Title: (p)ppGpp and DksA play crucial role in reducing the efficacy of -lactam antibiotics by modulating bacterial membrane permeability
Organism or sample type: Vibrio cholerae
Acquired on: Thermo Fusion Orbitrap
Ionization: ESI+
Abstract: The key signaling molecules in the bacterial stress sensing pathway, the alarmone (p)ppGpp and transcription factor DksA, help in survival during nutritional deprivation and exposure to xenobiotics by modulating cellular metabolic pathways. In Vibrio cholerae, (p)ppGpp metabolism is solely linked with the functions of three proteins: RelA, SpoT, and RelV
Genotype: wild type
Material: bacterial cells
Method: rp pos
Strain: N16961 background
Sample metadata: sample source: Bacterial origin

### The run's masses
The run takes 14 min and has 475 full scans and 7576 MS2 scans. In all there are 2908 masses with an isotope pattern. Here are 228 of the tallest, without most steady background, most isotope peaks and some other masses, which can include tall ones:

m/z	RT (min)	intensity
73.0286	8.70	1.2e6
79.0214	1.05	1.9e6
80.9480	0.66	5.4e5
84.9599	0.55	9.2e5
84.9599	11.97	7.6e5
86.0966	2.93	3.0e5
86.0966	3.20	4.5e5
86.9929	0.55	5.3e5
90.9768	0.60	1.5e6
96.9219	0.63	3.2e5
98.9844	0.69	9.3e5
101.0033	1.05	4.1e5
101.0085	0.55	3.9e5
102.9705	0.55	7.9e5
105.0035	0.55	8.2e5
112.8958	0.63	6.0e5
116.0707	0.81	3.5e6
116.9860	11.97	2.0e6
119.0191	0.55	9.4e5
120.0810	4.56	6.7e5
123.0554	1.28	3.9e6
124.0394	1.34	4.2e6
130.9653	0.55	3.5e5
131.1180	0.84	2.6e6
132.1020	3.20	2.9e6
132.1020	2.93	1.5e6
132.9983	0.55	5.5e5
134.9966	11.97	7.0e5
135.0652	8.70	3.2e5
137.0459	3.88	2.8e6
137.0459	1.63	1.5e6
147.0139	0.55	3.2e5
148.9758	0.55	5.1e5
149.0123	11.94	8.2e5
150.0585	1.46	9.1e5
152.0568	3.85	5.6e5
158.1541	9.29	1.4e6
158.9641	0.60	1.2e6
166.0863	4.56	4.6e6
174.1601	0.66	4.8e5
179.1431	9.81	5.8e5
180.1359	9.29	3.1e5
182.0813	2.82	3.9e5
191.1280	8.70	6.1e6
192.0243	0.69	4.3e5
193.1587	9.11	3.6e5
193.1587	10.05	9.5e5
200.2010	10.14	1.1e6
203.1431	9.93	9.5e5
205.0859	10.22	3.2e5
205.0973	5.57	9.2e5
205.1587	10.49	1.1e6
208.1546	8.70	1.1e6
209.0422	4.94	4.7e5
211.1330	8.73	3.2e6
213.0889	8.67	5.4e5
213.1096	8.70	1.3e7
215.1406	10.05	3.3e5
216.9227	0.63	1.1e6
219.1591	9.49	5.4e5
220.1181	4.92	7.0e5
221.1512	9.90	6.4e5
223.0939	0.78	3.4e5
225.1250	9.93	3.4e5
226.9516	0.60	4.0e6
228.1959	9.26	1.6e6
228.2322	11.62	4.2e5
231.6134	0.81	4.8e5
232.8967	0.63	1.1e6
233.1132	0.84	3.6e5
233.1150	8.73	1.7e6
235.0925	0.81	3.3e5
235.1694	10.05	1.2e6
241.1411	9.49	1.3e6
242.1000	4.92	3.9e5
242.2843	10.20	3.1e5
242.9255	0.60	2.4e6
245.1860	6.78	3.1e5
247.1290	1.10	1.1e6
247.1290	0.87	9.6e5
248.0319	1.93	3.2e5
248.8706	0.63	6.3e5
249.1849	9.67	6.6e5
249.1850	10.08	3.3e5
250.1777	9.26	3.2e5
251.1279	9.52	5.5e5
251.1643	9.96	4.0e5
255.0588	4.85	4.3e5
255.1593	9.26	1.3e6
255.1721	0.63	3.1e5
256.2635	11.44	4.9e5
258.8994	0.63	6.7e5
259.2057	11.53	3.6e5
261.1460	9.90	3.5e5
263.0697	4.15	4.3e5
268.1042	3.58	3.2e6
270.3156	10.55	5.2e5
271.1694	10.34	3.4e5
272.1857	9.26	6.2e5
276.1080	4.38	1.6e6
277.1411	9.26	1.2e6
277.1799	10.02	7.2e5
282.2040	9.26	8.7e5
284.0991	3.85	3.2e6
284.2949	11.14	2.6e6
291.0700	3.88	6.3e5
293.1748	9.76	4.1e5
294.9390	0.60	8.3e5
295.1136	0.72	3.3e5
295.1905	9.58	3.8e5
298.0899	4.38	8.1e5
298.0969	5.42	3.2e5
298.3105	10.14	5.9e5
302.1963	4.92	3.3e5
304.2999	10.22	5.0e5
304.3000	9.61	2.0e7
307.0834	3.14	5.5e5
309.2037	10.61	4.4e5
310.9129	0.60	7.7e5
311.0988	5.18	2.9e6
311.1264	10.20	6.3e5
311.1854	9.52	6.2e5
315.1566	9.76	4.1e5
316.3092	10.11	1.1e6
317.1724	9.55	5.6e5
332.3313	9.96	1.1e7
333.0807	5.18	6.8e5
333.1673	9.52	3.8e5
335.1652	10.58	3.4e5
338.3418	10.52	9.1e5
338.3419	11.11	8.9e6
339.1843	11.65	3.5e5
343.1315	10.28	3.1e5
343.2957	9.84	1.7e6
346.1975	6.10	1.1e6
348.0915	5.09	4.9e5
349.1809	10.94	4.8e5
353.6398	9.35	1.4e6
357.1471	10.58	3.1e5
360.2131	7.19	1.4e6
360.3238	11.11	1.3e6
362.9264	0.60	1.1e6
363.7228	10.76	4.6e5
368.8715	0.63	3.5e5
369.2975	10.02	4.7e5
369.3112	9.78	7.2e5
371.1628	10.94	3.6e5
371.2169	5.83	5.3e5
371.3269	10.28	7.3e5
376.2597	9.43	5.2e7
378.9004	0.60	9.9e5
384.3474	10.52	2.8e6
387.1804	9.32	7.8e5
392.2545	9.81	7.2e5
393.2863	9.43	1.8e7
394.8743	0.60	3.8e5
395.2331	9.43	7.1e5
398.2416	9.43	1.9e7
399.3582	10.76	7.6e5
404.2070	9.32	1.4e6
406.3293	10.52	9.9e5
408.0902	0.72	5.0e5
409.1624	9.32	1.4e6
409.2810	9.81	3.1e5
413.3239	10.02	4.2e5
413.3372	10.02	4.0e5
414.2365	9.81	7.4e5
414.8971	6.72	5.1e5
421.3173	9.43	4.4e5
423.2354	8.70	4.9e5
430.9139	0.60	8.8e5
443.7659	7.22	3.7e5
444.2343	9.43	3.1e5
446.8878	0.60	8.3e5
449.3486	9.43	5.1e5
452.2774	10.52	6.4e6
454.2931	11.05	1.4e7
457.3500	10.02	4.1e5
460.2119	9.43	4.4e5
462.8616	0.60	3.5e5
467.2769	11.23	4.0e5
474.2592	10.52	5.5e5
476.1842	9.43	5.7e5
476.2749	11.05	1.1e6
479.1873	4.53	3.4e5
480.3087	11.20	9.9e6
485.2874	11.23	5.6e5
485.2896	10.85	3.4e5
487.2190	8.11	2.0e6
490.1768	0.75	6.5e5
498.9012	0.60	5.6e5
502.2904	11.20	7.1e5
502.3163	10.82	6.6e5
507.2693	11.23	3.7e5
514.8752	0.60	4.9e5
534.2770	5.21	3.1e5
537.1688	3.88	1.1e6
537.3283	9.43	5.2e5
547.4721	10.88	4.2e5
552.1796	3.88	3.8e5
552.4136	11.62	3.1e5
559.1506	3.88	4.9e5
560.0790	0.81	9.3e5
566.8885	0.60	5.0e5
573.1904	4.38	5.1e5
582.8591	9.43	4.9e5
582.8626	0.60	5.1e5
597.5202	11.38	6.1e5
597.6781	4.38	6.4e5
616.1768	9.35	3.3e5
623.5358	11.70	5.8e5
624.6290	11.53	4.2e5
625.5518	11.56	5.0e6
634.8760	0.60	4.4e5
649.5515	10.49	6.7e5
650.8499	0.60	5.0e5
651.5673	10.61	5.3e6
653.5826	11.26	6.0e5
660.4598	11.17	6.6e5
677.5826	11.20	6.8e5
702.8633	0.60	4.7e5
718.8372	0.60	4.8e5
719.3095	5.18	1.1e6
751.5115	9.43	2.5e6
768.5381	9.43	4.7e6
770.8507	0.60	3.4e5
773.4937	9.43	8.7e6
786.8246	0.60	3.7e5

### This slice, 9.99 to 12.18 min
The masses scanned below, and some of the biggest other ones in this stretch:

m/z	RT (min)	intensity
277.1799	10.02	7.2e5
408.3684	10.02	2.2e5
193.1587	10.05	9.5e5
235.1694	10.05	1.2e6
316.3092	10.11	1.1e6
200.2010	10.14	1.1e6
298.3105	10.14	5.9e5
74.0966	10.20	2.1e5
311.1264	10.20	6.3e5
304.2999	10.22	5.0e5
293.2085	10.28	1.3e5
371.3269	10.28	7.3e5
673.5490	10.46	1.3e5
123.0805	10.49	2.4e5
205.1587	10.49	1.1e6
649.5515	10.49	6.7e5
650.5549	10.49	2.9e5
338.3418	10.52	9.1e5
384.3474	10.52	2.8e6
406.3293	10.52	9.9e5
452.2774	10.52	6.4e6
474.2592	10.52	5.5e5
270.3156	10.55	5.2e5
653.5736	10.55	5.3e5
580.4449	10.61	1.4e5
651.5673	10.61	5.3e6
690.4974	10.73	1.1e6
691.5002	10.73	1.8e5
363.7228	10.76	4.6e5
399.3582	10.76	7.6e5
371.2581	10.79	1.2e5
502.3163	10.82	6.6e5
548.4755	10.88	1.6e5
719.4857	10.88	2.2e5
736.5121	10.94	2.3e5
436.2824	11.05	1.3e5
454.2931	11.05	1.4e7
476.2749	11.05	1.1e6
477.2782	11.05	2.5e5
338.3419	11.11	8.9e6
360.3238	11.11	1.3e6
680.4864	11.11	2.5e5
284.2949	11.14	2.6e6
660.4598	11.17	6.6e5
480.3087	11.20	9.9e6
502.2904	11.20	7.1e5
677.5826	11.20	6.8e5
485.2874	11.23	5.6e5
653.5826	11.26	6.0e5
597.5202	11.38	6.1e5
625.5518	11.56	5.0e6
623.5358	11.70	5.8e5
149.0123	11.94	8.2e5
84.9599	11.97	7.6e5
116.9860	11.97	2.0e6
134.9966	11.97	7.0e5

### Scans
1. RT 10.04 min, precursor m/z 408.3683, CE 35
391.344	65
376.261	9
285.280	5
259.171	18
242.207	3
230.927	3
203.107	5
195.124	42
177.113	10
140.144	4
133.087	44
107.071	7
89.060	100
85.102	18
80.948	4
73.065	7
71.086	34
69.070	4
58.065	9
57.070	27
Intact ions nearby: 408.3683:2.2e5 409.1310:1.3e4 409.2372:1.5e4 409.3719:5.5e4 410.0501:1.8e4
Tentatively 2-[2-[2-(2-tetradecoxyethoxy)ethoxy]ethoxy]ethanol, CCCCCCCCCCCCCCOCCOCCOCCOCCO or a related isomer (C22H46O5, [M+NH4]+). Likely class: Organooxygen compounds.
Annotated peaks: 391.344 C22H47O5+ loss of NH3; 195.124 C8H19O5+; 107.071 C4H11O3+; 85.102 C6H13+; 73.065 C4H9O+; 71.086 C5H11+; 69.070 C5H9+; 57.070 C4H9+

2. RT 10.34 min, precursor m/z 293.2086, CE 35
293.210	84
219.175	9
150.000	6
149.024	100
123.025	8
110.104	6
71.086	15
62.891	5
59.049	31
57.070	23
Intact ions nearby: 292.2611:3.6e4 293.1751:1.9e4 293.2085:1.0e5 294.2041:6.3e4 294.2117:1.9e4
Small ions: 71.086 C5H11+, 59.049 C3H7O+, 57.070 C4H9+. Ranked ion formulas (unconfirmed): C16H30NaO3+ 0.24. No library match.

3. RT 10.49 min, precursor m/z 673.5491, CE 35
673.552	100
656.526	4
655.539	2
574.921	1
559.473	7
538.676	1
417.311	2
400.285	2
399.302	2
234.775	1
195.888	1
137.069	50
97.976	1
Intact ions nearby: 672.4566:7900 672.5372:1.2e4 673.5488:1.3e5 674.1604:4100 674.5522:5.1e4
Likely formula C39H74N2O5 ([M+Na]+, ion C39H74N2NaO5+).
Annotated peaks: 673.552 C39H74N2NaO5+ precursor; 656.526 C39H71NNaO5+ loss of NH3; 417.311 C23H42N2NaO3+; 399.302 C23H40N2NaO2+; 137.069 C5H10N2NaO+
Candidates for C39H74N2O5 [M+Na]+, with the chance of each: CCCCCCCCC=CCCCCCCCC(=O)OC(CCCCCCCC)CCCCCCC(=O)NC(CCCN)C(=O)O 18%; CCCCCCCCC=CCCCCCCCC(=O)OC(CCCCCCC)CCCCCCCC(=O)NC(CCCN)C(=O)O (in silico) 3%; something else 79%

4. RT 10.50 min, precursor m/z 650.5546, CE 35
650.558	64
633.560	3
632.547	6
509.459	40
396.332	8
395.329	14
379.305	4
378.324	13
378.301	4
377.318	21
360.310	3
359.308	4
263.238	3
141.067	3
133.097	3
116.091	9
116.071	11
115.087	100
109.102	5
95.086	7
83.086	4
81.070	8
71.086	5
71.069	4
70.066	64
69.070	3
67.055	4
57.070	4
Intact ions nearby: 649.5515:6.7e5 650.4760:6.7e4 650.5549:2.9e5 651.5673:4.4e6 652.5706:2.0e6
Tentatively CCCCCCC=CCCCCCCCC(=O)OC(C=CCCCCCCCC)CCCCCCC(=O)NC(CCCN)C(=O)O or a related isomer (C39H72N2O5, [M+H]+). What was isolated is the M+1 isotope of that ion.

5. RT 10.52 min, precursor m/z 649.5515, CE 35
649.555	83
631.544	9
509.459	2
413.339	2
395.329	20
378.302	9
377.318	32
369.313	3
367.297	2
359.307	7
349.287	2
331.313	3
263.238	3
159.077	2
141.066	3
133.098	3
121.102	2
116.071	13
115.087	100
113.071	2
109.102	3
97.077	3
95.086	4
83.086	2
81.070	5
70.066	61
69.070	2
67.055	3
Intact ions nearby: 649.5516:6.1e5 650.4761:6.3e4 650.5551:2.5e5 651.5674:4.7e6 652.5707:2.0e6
Tentatively CCCCCCC=CCCCCCCCC(=O)OC(C=CCCCCCCCC)CCCCCCC(=O)NC(CCCN)C(=O)O or a related isomer (C39H72N2O5, [M+H]+). Likely class: Carboxylic acids and derivatives.
Annotated peaks: 649.555 C39H73N2O5+ precursor; 631.544 C39H71N2O4+ loss of H2O; 395.329 C23H43N2O3+; 378.302 C23H40NO3+; 377.318 C23H41N2O2+; 359.307 C23H39N2O+; 116.071 C5H10NO2+; 115.087 C5H11N2O+; 95.086 C7H11+; 81.070 C6H9+; 70.066 C4H8N+
Candidates for C39H72N2O5 [M+H]+, with the chance of each: CCCCCCC=CCCCCCCCC(=O)OC(C=CCCCCCCCC)CCCCCCC(=O)NC(CCCN)C(=O)O 28%; something else 72%

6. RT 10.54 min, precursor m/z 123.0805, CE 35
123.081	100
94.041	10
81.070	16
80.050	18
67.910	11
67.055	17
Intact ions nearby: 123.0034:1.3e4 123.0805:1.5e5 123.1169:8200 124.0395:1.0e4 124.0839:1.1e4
Ion formula C8H11O+; adduct and structure open.
Annotated peaks: 123.081 C8H11O+ precursor; 94.041 C6H6O+•; 81.070 C6H9+ loss of C2H2O; 67.055 C5H7+ loss of C3H4O

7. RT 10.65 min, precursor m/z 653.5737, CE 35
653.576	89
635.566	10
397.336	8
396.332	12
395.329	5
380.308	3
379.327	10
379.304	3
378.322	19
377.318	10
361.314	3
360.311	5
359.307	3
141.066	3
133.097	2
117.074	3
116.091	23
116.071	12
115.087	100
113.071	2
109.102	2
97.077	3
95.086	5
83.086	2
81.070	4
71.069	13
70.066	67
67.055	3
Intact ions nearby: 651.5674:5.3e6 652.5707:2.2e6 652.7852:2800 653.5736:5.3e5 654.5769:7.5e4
Ion formula probably C39H75N2O5+. What was isolated is the M+2 isotope of that ion.

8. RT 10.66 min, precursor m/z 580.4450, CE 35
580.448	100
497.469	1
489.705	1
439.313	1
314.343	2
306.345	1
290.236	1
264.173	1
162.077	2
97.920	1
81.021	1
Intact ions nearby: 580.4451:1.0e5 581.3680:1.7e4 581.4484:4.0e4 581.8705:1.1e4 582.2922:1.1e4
Likely formula C34H59N3O3 ([M+Na]+, ion C34H59N3NaO3+). This ion alone may not settle the call.
Annotated peaks: 580.448 C34H59N3NaO3+ precursor; 314.343 C20H44NO+; 81.021 C4H3NO+•

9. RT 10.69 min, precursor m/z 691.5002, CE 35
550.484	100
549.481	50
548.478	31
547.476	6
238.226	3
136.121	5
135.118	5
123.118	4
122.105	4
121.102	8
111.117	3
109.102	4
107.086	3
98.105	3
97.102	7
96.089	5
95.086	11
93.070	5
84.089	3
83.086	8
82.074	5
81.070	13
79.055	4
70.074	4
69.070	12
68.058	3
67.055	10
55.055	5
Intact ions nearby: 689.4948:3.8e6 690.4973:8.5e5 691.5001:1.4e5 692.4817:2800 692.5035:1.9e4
Losses from the precursor: C2H8NO4P to 550.484. Small ions: 135.118 C10H15+, 121.102 C9H13+, 97.102 C7H13+, 95.086 C7H11+, 93.070 C7H9+, 83.086 C6H11+, 81.070 C6H9+, 69.070 C5H9+, 67.055 C5H7+, 55.055 C4H7+. No formula scored well. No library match.

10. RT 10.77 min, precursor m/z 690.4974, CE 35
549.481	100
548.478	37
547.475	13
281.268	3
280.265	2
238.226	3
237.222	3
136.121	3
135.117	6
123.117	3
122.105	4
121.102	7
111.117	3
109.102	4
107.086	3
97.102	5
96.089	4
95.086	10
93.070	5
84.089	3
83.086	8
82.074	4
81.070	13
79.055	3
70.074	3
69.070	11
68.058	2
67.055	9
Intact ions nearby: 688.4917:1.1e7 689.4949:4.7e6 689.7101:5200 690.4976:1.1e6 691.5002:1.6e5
Losses from the precursor: C2H8NO4P to 549.481. Small ions: 135.117 C10H15+, 121.102 C9H13+, 97.102 C7H13+, 95.086 C7H11+, 83.086 C6H11+, 81.070 C6H9+, 69.070 C5H9+, 67.055 C5H7+. No formula scored well. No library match.

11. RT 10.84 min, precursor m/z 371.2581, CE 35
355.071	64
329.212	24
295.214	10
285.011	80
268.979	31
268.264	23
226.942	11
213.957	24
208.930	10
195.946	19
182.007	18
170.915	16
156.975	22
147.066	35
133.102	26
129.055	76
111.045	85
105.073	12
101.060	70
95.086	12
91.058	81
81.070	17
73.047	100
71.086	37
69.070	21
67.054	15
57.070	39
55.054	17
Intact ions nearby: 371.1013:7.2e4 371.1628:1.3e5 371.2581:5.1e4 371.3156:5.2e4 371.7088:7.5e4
Probably not a sample metabolite as such: magnesium adduct ion, MgC18H39N2O2S+. The spectrum may be mixed.

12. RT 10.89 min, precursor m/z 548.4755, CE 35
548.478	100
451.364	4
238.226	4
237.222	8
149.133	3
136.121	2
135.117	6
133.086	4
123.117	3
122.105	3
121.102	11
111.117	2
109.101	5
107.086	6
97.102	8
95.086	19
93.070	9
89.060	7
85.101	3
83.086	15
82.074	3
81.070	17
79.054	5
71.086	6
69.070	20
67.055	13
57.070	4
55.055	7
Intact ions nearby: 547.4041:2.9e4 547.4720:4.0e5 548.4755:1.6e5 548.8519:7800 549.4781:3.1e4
Ion formula probably C35H63O4+.

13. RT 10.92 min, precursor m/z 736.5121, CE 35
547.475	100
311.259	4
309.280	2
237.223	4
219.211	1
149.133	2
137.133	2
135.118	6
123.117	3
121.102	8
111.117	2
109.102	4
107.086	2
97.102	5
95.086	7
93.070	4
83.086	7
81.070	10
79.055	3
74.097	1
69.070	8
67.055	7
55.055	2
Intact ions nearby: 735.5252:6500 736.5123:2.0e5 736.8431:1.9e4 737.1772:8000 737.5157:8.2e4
PG 32:2, C38H71O10P, [M+NH4]+; phosphatidylglycerol (or its isomer BMP) by its class-specific fragments.
Annotated peaks: 547.475 C35H63O4+; 311.259 C19H35O3+; 135.118 C10H15+; 121.102 C9H13+; 97.102 C7H13+; 95.086 C7H11+; 93.070 C7H9+; 83.086 C6H11+; 81.070 C6H9+; 69.070 C5H9+; 67.055 C5H7+

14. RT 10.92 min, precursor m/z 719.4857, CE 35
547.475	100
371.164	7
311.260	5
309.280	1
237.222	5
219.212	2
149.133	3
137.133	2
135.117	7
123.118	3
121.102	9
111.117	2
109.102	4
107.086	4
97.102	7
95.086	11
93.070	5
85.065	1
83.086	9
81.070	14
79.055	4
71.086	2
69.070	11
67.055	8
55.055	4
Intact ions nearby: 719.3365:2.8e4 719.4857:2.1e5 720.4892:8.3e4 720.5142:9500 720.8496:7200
Elutes with scan 13, and the two masses fit one molecule, C38H71O10P, as [M+NH4]+ there and [M+H]+ here. The ion is then C38H72O10P+.
Annotated peaks: 547.475 C35H63O4+; 371.164 C18H28O6P+; 311.260 C19H35O3+; 237.222 C16H29O+; 135.117 C10H15+; 121.102 C9H13+; 109.102 C8H13+; 97.102 C7H13+; 95.086 C7H11+; 93.070 C7H9+; 83.086 C6H11+; 81.070 C6H9+; 79.055 C6H7+; 69.070 C5H9+; 67.055 C5H7+

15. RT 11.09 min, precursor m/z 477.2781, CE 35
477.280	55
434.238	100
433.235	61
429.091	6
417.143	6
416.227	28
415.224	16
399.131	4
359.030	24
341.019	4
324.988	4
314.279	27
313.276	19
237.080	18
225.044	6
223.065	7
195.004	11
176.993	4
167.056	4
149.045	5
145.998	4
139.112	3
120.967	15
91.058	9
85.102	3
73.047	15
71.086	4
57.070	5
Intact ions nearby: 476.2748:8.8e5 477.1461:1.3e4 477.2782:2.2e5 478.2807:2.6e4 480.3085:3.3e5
Ion formula C21H44NNaO7P+; adduct and structure open. What was isolated is the M+1 isotope of that ion.

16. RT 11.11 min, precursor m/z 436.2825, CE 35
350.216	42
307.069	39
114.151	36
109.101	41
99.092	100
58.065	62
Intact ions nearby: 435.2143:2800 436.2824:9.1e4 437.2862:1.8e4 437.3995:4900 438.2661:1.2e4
Ion formula C21H43NO6P+; adduct and structure open. This ion alone may not settle the call. Some main peaks are unassigned, so the spectrum may be mixed.

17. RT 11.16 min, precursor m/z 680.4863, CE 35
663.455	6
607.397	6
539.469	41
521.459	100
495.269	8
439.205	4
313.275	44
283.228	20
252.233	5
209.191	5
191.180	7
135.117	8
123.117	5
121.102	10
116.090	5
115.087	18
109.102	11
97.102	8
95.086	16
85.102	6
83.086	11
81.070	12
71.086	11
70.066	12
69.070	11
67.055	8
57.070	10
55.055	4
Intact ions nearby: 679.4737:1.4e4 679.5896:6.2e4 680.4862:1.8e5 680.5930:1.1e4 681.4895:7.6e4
Losses from the precursor: C2H8NO4P to 539.469. Small ions: 135.117 C10H15+, 121.102 C9H13+, 115.087 C5H11N2O+, 109.102 C8H13+, 97.102 C7H13+, 95.086 C7H11+, 85.102 C6H13+, 83.086 C6H11+, 81.070 C6H9+, 71.086 C5H11+, 70.066 C4H8N+, 69.070 C5H9+, 67.055 C5H7+, 57.070 C4H9+. Ranked ion formulas (unconfirmed): C37H66N3O8+ 0.09. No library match.

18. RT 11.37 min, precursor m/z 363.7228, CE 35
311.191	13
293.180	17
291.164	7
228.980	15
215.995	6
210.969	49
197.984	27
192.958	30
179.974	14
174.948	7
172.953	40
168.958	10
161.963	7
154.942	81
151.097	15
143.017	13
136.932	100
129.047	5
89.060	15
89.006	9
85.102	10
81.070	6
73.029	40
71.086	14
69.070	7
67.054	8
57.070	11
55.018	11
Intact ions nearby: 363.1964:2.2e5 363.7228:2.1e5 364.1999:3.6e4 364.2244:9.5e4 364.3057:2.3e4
Likely inorganic or metal-containing ion. The spectrum may be mixed.

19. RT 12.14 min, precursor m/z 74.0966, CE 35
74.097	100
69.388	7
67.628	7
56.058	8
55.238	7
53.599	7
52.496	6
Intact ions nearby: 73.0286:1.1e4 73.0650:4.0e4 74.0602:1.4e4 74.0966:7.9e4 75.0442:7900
Ion formula probably C4H12N+. This scan alone may not settle the call.

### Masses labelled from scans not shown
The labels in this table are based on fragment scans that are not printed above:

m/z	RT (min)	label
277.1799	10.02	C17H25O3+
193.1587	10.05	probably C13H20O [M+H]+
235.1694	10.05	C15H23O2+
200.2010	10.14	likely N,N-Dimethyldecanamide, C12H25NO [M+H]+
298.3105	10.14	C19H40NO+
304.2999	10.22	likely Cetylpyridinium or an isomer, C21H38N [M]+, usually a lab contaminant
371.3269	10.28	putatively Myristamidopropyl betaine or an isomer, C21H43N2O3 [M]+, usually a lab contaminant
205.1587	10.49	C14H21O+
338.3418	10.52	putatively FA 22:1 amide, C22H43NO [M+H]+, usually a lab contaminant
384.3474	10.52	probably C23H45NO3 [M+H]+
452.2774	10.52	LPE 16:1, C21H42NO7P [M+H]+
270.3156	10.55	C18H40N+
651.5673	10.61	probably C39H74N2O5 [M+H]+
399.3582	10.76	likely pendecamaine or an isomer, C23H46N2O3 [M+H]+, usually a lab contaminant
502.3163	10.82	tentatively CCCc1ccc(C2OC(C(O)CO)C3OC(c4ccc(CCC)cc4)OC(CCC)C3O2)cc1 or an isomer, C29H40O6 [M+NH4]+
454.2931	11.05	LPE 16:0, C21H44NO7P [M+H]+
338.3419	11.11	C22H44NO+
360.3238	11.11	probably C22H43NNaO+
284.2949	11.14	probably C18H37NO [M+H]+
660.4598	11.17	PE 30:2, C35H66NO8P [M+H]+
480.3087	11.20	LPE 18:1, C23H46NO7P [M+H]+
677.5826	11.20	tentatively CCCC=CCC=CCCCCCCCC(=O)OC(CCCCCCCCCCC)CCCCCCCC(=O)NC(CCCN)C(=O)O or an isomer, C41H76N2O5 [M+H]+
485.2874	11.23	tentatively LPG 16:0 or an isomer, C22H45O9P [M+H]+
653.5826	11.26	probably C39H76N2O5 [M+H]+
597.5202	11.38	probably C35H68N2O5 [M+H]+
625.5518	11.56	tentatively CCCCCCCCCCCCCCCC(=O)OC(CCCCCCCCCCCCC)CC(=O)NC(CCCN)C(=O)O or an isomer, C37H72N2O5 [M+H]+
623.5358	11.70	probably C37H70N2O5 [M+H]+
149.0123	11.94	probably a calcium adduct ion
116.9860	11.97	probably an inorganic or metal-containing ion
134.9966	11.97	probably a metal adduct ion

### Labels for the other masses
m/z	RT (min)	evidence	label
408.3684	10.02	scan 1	tentatively 2-[2-[2-(2-tetradecoxyethoxy)ethoxy]ethoxy]ethanol or an isomer, C22H46O5 [M+NH4]+, usually a lab contaminant
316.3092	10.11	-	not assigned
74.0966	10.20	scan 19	tentatively C4H12N+
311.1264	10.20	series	likely an ethoxylated polymer, in a series 44.026 Da apart in neutral mass
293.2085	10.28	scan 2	not assigned
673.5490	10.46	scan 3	probably C39H74N2O5 [M+Na]+
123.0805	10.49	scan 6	C8H11O+
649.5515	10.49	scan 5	tentatively CCCCCCC=CCCCCCCCC(=O)OC(C=CCCCCCCCC)CCCCCCC(=O)NC(CCCN)C(=O)O or an isomer, C39H72N2O5 [M+H]+
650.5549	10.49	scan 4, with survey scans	probably an isotope peak of 649.5515
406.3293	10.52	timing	probably [M+Na]+ of the molecule that gives 384.3474 (C23H45NO3)
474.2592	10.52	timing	probably [M+Na]+ of the molecule that gives 452.2774 (LPE 16:1)
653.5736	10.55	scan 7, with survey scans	probably an isotope peak of 651.5673
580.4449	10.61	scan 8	probably C34H59N3O3 [M+Na]+
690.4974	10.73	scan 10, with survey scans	probably an isotope peak of 688.4916
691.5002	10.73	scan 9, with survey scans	probably an isotope peak of 688.4916
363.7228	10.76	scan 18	probably an inorganic or metal-containing ion
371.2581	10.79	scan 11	probably a magnesium adduct ion
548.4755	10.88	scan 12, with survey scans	probably an isotope peak of 547.4721
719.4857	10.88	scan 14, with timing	probably [M+H]+ of the molecule that gives 736.5121 (PG 32:2 or its isomer BMP)
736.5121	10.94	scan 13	PG 32:2 or its isomer BMP, C38H71O10P [M+NH4]+
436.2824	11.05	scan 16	probably C21H43NO6P+ (the spectrum may be mixed)
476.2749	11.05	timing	probably [M+Na]+ of the molecule that gives 454.2931 (LPE 16:0)
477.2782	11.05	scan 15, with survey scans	probably an isotope peak of 476.2749
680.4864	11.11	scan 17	not assigned
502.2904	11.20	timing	probably [M+Na]+ of the molecule that gives 480.3087 (LPE 18:1)
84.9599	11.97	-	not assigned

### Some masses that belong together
- At 10.52 min, 2 masses probably come from one molecule, LPE 16:1 (C21H42NO7P): 452.2774 [M+H]+ and 474.2592 [M+Na]+.
- At 10.52 min, 2 masses probably come from one molecule, C23H45NO3: 384.3474 [M+H]+ and 406.3293 [M+Na]+.
- At 10.94 min, 2 masses probably come from one molecule, PG 32:2 or its isomer BMP (C38H71O10P): 736.5121 [M+NH4]+ and 719.4857 [M+H]+.
- At 11.05 min, 2 masses probably come from one molecule, LPE 16:0 (C21H44NO7P): 454.2931 [M+H]+ and 476.2749 [M+Na]+.
- At 11.20 min, 2 masses probably come from one molecule, LPE 18:1 (C23H46NO7P): 480.3087 [M+H]+ and 502.2904 [M+Na]+.